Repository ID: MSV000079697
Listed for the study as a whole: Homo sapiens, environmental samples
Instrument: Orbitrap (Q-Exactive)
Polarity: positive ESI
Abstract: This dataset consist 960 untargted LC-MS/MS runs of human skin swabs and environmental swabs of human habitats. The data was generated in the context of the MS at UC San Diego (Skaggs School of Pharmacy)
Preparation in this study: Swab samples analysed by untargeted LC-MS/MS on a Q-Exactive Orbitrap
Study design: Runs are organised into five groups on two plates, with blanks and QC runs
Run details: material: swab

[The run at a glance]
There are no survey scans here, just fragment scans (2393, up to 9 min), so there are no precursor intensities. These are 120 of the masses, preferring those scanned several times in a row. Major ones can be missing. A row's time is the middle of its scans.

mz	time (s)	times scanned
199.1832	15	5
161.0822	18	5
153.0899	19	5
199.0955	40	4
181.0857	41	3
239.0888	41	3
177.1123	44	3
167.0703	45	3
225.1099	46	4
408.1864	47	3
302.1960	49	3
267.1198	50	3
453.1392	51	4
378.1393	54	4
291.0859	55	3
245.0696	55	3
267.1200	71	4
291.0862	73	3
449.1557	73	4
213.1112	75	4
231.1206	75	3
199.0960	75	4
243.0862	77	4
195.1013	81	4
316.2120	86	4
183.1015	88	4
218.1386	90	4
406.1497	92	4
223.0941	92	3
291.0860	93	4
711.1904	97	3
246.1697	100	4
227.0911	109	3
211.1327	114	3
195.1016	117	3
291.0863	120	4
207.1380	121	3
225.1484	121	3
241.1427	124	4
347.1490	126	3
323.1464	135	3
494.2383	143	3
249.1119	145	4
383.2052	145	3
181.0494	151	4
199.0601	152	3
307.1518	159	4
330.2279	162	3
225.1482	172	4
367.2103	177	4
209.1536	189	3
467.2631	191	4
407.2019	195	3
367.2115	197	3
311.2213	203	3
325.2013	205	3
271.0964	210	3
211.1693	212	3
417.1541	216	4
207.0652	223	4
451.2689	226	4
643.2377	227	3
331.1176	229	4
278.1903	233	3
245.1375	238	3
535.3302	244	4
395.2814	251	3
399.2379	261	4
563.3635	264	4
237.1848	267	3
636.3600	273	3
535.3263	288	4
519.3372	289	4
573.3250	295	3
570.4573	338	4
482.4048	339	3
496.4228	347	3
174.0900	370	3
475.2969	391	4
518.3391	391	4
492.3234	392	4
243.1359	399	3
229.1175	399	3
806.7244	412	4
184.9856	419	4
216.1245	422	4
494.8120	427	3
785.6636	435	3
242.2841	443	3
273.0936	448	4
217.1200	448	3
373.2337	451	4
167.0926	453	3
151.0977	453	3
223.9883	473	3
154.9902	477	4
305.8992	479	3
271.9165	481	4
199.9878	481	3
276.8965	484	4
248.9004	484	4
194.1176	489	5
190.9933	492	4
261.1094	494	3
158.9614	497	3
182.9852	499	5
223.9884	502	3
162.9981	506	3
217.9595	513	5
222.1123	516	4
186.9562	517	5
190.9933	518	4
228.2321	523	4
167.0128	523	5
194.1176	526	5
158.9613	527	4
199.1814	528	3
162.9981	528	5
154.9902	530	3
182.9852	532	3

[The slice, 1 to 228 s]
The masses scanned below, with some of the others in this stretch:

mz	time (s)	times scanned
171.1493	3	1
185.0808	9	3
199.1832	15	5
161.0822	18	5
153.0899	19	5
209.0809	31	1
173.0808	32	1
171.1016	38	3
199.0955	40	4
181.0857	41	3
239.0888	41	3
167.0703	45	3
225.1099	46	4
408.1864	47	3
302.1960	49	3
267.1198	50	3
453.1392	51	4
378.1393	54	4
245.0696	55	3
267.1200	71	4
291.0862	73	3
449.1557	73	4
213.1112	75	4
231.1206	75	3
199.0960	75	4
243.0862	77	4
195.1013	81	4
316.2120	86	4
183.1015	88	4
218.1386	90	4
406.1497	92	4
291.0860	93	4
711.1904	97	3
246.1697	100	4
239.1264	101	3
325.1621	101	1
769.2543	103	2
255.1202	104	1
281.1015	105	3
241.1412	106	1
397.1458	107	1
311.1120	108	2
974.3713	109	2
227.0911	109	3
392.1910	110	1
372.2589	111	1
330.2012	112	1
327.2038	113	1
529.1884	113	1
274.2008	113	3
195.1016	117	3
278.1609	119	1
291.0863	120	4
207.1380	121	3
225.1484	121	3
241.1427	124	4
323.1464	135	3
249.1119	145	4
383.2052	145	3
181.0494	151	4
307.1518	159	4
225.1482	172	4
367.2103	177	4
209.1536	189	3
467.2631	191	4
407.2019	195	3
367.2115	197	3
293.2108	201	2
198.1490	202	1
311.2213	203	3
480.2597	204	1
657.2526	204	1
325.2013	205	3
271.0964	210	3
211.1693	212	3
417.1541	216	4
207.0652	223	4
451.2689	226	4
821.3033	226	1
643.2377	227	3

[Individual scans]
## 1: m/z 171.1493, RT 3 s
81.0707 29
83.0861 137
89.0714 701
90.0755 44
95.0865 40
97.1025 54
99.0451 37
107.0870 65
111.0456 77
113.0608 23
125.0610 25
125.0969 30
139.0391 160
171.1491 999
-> Ion C9H19N2O+, likely [M+H]+ of C9H18N2O; structure open. Estimated probability 0.90.
Candidates for C9H18N2O [M+H]+, with the chance of each:
  3-Cyclohexyl-1,1-dimethylurea, CN(C)C(=O)NC1CCCCC1 0.25
  1-Cyclohexyl-3-ethylurea, CCNC(=O)NC1CCCCC1 0.05
  other 0.70
Peak assignments:
  171.1491 C9H19N2O+ precursor
  95.0865 C7H11+ (loss of C2H8N2O)
  89.0714 C3H9N2O+ (loss of C6H10)
  83.0861 C6H11+ (loss of C3H8N2O)
  81.0707 C6H9+ (loss of C3H10N2O)

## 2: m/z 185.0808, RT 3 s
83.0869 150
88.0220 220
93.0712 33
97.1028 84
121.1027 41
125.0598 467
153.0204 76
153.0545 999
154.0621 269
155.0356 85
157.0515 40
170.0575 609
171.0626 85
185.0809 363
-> Ion C9H13O4+, likely [M+H]+ of C9H12O4; structure open. Estimated probability 0.99. Likely class: Phenols.
Peak assignments:
  185.0809 C9H13O4+ precursor
  170.0575 C8H10O4+•
  154.0621 C8H10O3+•
  153.0545 C8H9O3+ (loss of CH4O)
  125.0598 C7H9O2+ (loss of C2H4O2)

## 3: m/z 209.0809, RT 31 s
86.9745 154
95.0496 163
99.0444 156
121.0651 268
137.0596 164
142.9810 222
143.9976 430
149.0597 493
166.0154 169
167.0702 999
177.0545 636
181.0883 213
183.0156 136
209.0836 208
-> The ion is C11H13O4+. Estimated probability 1.00.
Peak assignments:
  177.0545 C10H9O3+ (loss of CH4O)
  167.0702 C9H11O3+ (loss of C2H2O)
  149.0597 C9H9O2+ (loss of C2H4O2)
  137.0596 C8H9O2+ (loss of C3H4O2)
  121.0651 C8H9O+ (loss of C3H4O3)
  99.0444 C5H7O2+
  95.0496 C6H7O+

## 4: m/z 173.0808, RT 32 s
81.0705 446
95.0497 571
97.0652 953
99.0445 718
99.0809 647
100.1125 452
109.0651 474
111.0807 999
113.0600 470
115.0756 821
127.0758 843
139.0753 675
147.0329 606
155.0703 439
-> The ion is C8H13O4+. Estimated probability 0.96.
Peak assignments:
  155.0703 C8H11O3+ (loss of H2O)
  127.0758 C7H11O2+ (loss of CH2O2)
  115.0756 C6H11O2+ (loss of C2H2O2)
  113.0600 C6H9O2+ (loss of C2H4O2)
  111.0807 C7H11O+ (loss of CH2O3)
  109.0651 C7H9O+ (loss of CH2O2 + H2O)
  99.0809 C6H11O+ (loss of C2H2O3)
  99.0445 C5H7O2+ (loss of C3H6O2)
  97.0652 C6H9O+ (loss of C2H4O3)
  95.0497 C6H7O+ (loss of C2H6O3)
  81.0705 C6H9+ (loss of C2H4O4)

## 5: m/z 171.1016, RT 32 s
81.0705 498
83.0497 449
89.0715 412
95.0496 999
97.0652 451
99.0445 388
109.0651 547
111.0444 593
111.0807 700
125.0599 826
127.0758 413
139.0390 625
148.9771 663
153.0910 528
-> The ion is C9H15O3+. Estimated probability 1.00.
Peak assignments:
  127.0758 C7H11O2+ (loss of C2H4O)
  125.0599 C7H9O2+ (loss of C2H6O)
  111.0807 C7H11O+ (loss of C2H4O2)
  111.0444 C6H7O2+ (loss of C3H8O)
  109.0651 C7H9O+ (loss of C2H6O2)
  99.0445 C5H7O2+ (loss of C4H8O)
  97.0652 C6H9O+ (loss of C3H6O2)
  95.0496 C6H7O+ (loss of C3H8O2)
  83.0497 C5H7O+ (loss of C4H8O2)
  81.0705 C6H9+ (loss of C3H6O3)

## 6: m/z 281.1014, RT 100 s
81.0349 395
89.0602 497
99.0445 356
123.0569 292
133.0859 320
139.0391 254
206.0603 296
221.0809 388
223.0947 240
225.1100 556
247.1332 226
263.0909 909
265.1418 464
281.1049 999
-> The ion is C14H17O6+.

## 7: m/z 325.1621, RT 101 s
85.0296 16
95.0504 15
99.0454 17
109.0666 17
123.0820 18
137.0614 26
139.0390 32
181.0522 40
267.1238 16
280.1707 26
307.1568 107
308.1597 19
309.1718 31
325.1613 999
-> Ion C15H26NaO6+, likely [M+Na]+ of C15H26O6; structure open.

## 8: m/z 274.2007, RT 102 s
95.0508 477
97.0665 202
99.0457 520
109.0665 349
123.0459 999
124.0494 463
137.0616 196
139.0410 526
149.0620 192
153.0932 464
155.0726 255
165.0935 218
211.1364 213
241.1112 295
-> Best ion formula, uncertain: C14H28NO4+. This scan alone may not settle the call. Much of the strong signal is not assigned to this ion.

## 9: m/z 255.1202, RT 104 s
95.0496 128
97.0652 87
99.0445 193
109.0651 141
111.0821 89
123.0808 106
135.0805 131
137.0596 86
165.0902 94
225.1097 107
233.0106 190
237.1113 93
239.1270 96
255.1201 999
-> Best ion formula, uncertain: C11H20NaO5+. Another ion of the same compound would help confirm this.

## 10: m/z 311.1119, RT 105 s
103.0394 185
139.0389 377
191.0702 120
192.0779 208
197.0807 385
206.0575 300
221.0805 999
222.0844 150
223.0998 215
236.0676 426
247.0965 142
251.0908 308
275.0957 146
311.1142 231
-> Best ion formula, uncertain: C15H19O7+. This scan alone may not settle the call. Estimated probability 0.90.
Peak assignments:
  311.1142 C15H19O7+ precursor
  251.0908 C13H15O5+ (loss of C2H4O2)
  247.0965 C14H15O4+ (loss of CH2O2 + H2O)
  236.0676 C12H12O5+•
  221.0805 C12H13O4+ (loss of C3H6O3)
  206.0575 C11H10O4+•
  197.0807 C10H13O4+
  192.0779 C11H12O3+•
  191.0702 C11H11O3+
  139.0389 C7H7O3+
  103.0394 C4H7O3+

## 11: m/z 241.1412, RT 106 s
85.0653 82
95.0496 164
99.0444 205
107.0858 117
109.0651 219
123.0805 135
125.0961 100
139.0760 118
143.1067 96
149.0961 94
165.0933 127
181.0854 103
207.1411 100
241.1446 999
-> By mass alone: 143.1067 C8H15O2+, 85.0653 C5H9O+. Formula: undetermined. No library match. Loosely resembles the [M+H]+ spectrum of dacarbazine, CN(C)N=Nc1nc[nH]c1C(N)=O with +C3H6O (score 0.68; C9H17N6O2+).

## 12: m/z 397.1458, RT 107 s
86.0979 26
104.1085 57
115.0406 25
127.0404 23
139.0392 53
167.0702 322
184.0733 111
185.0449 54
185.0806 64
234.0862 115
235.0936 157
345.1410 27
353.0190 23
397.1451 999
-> Losses from the precursor: C6H10O5 to 235.0936. By mass alone: 139.0392 C7H7O3+. Formula: undetermined. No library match.

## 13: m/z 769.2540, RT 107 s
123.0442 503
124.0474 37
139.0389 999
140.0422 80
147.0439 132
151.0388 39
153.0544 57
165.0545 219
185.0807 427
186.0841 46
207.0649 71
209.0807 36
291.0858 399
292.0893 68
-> Best ion formula, uncertain: C35H45O19+. Estimated probability 0.67.
Peak assignments:
  291.0858 C15H15O6+
  207.0649 C11H11O4+
  185.0807 C9H13O4+
  165.0545 C9H9O3+
  153.0544 C8H9O3+
  147.0439 C9H7O2+
  139.0389 C7H7O3+
  123.0442 C7H7O2+

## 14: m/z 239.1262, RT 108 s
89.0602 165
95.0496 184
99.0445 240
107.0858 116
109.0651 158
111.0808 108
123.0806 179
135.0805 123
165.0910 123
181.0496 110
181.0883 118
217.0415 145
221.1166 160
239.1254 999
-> Best ion formula, uncertain: C11H20NaO4+. This scan alone may not settle the call. Estimated probability 0.69.
Peak assignments:
  239.1254 C11H20NaO4+ precursor
  165.0910 C10H13O2+
  111.0808 C7H11O+
  109.0651 C7H9O+
  107.0858 C8H11+
  99.0445 C5H7O2+
  95.0496 C6H7O+
  89.0602 C4H9O2+

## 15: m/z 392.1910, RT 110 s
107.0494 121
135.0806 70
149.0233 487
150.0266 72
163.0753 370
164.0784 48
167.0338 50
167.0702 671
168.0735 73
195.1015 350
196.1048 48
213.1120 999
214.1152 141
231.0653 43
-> [M+NH4]+ of C17H26O9; a weak lead is Dihydrosyringin, COc1cc(CCCO)cc(OC)c1OC1OC(CO)C(O)C(O)C1O or something close to it. Estimated probability 0.62. Likely class: Organooxygen compounds.
Peak assignments:
  213.1120 C11H17O4+
  195.1015 C11H15O3+
  167.0702 C9H11O3+
  167.0338 C8H7O4+
  163.0753 C10H11O2+
  149.0233 C8H5O3+
  107.0494 C7H7O+

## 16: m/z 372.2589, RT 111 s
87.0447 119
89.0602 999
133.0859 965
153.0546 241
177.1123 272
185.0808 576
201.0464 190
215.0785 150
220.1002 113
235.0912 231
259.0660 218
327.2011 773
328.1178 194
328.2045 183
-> Ion C16H38NO8+, likely [M+NH4]+ of C16H34O8; structure open. Estimated probability 0.92. Likely class: Organooxygen compounds. This scan alone may not settle the call.
Candidates for C16H34O8 [M+NH4]+, with the chance of each:
  CCOCCOCCOCCOCCOCCOCCOCCO 0.29
  other 0.71
Peak assignments:
  327.2011 C14H31O8+ (loss of C2H7N)
  185.0808 C9H13O4+
  177.1123 C8H17O4+
  153.0546 C8H9O3+
  89.0602 C4H9O2+
  87.0447 C4H7O2+

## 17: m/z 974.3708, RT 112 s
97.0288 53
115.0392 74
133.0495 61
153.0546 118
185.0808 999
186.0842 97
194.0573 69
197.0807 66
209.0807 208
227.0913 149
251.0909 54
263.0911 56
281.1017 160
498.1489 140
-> Best ion formula, uncertain: C40H64NO26+. Estimated probability 0.67.
Peak assignments:
  498.1489 C36H20NO2+
  281.1017 C14H17O6+
  263.0911 C14H15O5+
  251.0909 C13H15O5+
  227.0913 C11H15O5+
  209.0807 C11H13O4+
  197.0807 C10H13O4+
  185.0808 C9H13O4+
  153.0546 C8H9O3+
  133.0495 C5H9O4+
  115.0392 C5H7O3+
  97.0288 C5H5O2+

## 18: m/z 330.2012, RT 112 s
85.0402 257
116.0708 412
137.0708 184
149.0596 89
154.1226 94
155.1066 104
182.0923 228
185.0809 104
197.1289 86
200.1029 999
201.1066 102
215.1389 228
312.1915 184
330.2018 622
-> Best ion formula, uncertain: C15H28N3O5+. This scan alone may not settle the call. Estimated probability 0.66.
Peak assignments:
  330.2018 C15H28N3O5+ precursor
  312.1915 C15H26N3O4+ (loss of H2O)
  215.1389 C10H19N2O3+
  200.1029 C8H14N3O3+
  197.1289 C10H17N2O2+
  185.0809 C9H13O4+
  182.0923 C8H12N3O2+
  155.1066 C9H15O2+
  154.1226 C9H16NO+
  149.0596 C9H9O2+
  137.0708 C7H9N2O+
  116.0708 C5H10NO2+
  85.0402 C3H5N2O+

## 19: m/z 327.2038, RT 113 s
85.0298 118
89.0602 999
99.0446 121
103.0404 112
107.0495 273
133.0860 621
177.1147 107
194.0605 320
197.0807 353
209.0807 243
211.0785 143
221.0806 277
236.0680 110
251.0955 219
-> By mass alone: 107.0495 C7H7O+, 99.0446 C5H7O2+, 89.0602 C4H9O2+. Commonly read as 89.0602 (polyethylene glycol unit), though other structures fit. Formula: undetermined. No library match.

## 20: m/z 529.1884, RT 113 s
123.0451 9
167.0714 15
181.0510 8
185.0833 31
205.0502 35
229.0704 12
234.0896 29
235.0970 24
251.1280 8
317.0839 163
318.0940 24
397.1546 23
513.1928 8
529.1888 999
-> Ion C22H34NaO13+, likely [M+Na]+ of C22H34O13; structure open. Estimated probability 0.90.
Peak assignments:
  529.1888 C22H34NaO13+ precursor
  318.0940 C13H18O9+•
  317.0839 C11H18NaO9+
  251.1280 C14H19O4+
  235.0970 C13H15O4+
  234.0896 C13H14O4+•
  229.0704 C10H13O6+
  205.0502 C11H9O4+
  123.0451 C7H7O2+

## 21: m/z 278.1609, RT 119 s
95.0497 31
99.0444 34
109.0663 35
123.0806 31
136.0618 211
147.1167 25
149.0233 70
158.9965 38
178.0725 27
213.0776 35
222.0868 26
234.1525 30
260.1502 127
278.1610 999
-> Losses from the precursor: H2O to 260.1502. By mass alone: 147.1167 C11H15+, 136.0618 C5H6N5+, 99.0444 C5H7O2+. Commonly read as 136.0618 (protonated adenine), though other structures fit. Formula: undetermined. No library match.

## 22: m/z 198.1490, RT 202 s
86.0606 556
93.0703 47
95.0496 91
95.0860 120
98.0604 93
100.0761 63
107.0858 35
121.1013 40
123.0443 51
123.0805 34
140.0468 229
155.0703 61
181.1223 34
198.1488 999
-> The ion is C11H20NO2+. Estimated probability 0.99.
Peak assignments:
  198.1488 C11H20NO2+ precursor
  181.1223 C11H17O2+ (loss of NH3)
  107.0858 C8H11+ (loss of C3H9NO2)
  100.0761 C5H10NO+ (loss of C6H10O)
  98.0604 C5H8NO+
  95.0860 C7H11+
  95.0496 C6H7O+
  93.0703 C7H9+
  86.0606 C4H8NO+

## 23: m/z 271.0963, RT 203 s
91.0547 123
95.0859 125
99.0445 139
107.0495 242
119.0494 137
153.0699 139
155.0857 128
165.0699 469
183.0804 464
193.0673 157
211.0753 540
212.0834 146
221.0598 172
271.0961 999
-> The ion is C16H15O4+. Estimated probability 0.99.
Peak assignments:
  271.0961 C16H15O4+ precursor
  221.0598 C15H9O2+
  212.0834 C14H12O2+•
  211.0753 C14H11O2+ (loss of C2H4O2)
  183.0804 C13H11O+ (loss of C3H4O3)
  165.0699 C13H9+
  155.0857 C12H11+
  153.0699 C12H9+
  119.0494 C8H7O+
  107.0495 C7H7O+
  99.0445 C5H7O2+
  91.0547 C7H7+

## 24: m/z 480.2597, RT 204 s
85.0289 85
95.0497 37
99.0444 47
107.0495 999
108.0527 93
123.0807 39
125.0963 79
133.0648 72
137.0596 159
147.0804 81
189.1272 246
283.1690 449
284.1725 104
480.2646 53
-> Formula C25H34O8, ion [M+NH4]+. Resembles 2-[1,7-bis(4-hydroxyphenyl)heptan-3-yloxy]-6-(hydroxymethyl)oxane-3,4,5-triol (OCC1OC(OC(CCCCc2ccc(O)cc2)CCc2ccc(O)cc2)C(O)C(O)C1O) but not peak for peak; possibly an isomer. (Phenylpropanoids and polyketides / Diarylheptanoids).
Peak assignments:
  480.2646 C25H38NO8+ precursor
  283.1690 C19H23O2+
  189.1272 C13H17O+
  147.0804 C10H11O+
  133.0648 C9H9O+
  107.0495 C7H7O+
  85.0289 C4H5O2+

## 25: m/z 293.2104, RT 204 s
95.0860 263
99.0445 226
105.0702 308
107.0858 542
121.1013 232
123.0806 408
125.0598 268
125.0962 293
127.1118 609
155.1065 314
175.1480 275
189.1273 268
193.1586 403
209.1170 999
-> The ion is C18H29O3+. Estimated probability 0.99.
Peak assignments:
  209.1170 C12H17O3+ (loss of C6H12)
  193.1586 C13H21O+
  189.1273 C13H17O+
  175.1480 C13H19+
  155.1065 C9H15O2+
  127.1118 C8H15O+
  125.0598 C7H9O2+
  107.0858 C8H11+
  105.0702 C8H9+
  99.0445 C5H7O2+
  95.0860 C7H11+

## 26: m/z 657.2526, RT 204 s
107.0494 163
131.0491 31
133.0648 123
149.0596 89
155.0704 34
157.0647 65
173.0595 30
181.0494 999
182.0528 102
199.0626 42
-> Level 3: related to the [M+H]+ ion of a known compound, O=C(CCc1ccc(O)cc1)CC(CCc1ccc(O)cc1)OC1OC(COC(=O)C=Cc2ccc(O)cc2)C(O)C(O)C1O, with +H2O2 (+34.0055 Da). Likely C34H40O13, observed as [M+H]+. Probably two hydroxyls across a double bond; the site is not known. The formula is firmer than the structure.
Peak assignments:
  181.0494 C9H9O4+
  173.0595 C11H9O2+
  157.0647 C11H9O+
  149.0596 C9H9O2+
  133.0648 C9H9O+
  131.0491 C9H7O+
  107.0494 C7H7O+

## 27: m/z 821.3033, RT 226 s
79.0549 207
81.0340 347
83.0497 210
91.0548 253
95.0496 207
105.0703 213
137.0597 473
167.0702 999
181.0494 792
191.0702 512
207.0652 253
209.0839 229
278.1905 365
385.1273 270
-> By mass alone: 105.0703 C8H9+, 95.0496 C6H7O+, 91.0548 C7H7+, 83.0497 C5H7O+, 81.0340 C5H5O+, 79.0549 C6H7+. Commonly read as 91.0548 (benzyl or tropylium), though other structures fit. Formula: undetermined. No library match.

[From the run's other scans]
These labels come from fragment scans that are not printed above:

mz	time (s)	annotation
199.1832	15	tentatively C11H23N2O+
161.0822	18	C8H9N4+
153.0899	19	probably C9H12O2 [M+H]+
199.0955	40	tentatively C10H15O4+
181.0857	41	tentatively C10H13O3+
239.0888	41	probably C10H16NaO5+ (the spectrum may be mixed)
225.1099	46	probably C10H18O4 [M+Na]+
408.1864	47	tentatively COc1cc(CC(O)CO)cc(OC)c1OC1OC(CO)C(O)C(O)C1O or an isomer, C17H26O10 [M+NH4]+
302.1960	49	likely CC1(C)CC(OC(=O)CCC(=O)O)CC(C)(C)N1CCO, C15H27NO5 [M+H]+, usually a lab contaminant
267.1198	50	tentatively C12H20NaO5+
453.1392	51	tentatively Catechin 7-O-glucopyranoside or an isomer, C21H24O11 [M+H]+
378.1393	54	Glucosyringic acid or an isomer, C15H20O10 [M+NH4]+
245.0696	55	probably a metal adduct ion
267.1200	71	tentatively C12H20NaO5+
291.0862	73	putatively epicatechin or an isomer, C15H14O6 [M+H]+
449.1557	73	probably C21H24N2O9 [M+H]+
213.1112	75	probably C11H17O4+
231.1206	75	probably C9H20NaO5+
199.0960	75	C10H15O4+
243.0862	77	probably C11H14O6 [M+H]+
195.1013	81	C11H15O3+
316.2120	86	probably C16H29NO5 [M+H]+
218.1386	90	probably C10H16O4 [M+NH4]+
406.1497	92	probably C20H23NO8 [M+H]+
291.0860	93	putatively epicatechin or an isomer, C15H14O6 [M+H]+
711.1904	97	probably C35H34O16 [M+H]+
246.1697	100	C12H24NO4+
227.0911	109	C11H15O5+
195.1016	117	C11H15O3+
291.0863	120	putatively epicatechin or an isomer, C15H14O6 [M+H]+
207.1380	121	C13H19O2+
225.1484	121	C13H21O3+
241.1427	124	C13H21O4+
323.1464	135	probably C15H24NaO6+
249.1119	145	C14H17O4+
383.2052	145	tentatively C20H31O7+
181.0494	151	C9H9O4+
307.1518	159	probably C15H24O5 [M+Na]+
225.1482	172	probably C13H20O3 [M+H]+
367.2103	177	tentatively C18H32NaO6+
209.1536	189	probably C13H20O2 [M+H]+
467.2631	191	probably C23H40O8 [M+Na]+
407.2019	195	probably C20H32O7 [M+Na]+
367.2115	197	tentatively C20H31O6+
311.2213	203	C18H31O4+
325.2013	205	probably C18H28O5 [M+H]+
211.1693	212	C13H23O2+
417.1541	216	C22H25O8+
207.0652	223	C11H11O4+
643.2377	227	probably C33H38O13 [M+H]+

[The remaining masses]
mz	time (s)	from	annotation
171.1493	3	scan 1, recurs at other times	probably C9H18N2O [M+H]+ (perhaps background, or a peak's tail)
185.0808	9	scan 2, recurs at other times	probably C9H12O4 [M+H]+ (perhaps background, or a peak's tail)
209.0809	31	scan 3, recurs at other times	C11H13O4+ (perhaps background, or a peak's tail)
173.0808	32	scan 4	C8H13O4+
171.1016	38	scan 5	C9H15O3+
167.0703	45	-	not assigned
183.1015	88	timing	probably [M+H-H2O]+ of the molecule that gives 218.1386 (C10H16O4)
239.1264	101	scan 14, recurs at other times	tentatively C11H20NaO4+ (perhaps background, or a peak's tail)
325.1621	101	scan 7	probably C15H26O6 [M+Na]+
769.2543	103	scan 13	tentatively C35H45O19+
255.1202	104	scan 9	tentatively C11H20NaO5+
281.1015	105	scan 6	probably C14H17O6+
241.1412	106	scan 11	not assigned
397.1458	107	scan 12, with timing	probably [M+Na]+ of the molecule that gives 392.1910 (tentatively Dihydrosyringin or an isomer)
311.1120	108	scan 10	tentatively C15H19O7+
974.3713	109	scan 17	tentatively C40H64NO26+
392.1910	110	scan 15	tentatively Dihydrosyringin or an isomer, C17H26O9 [M+NH4]+
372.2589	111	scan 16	probably C16H34O8 [M+NH4]+
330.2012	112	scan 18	tentatively C15H28N3O5+
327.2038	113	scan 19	not assigned
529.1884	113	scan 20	probably C22H34O13 [M+Na]+
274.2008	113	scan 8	tentatively C14H28NO4+ (the spectrum may be mixed)
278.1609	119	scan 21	not assigned
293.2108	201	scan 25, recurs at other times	C18H29O3+ (perhaps background, or a peak's tail)
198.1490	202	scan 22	C11H20NO2+
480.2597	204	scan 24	tentatively 2-[1,7-bis(4-hydroxyphenyl)heptan-3-yloxy]-6-(hydroxymethyl)oxane-3,4,5-triol or an isomer, C25H34O8 [M+NH4]+
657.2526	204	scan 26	probably C34H40O13 [M+H]+
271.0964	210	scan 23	C16H15O4+
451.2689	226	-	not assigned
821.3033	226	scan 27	not assigned

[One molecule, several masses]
- At 90 s, 2 masses probably come from one molecule, C10H16O4: 218.1386 [M+NH4]+ and 183.1015 [M+H-H2O]+.
- At 110 s, 2 masses probably come from one molecule, tentatively Dihydrosyringin or an isomer (C17H26O9): 392.1910 [M+NH4]+ and 397.1458 [M+Na]+.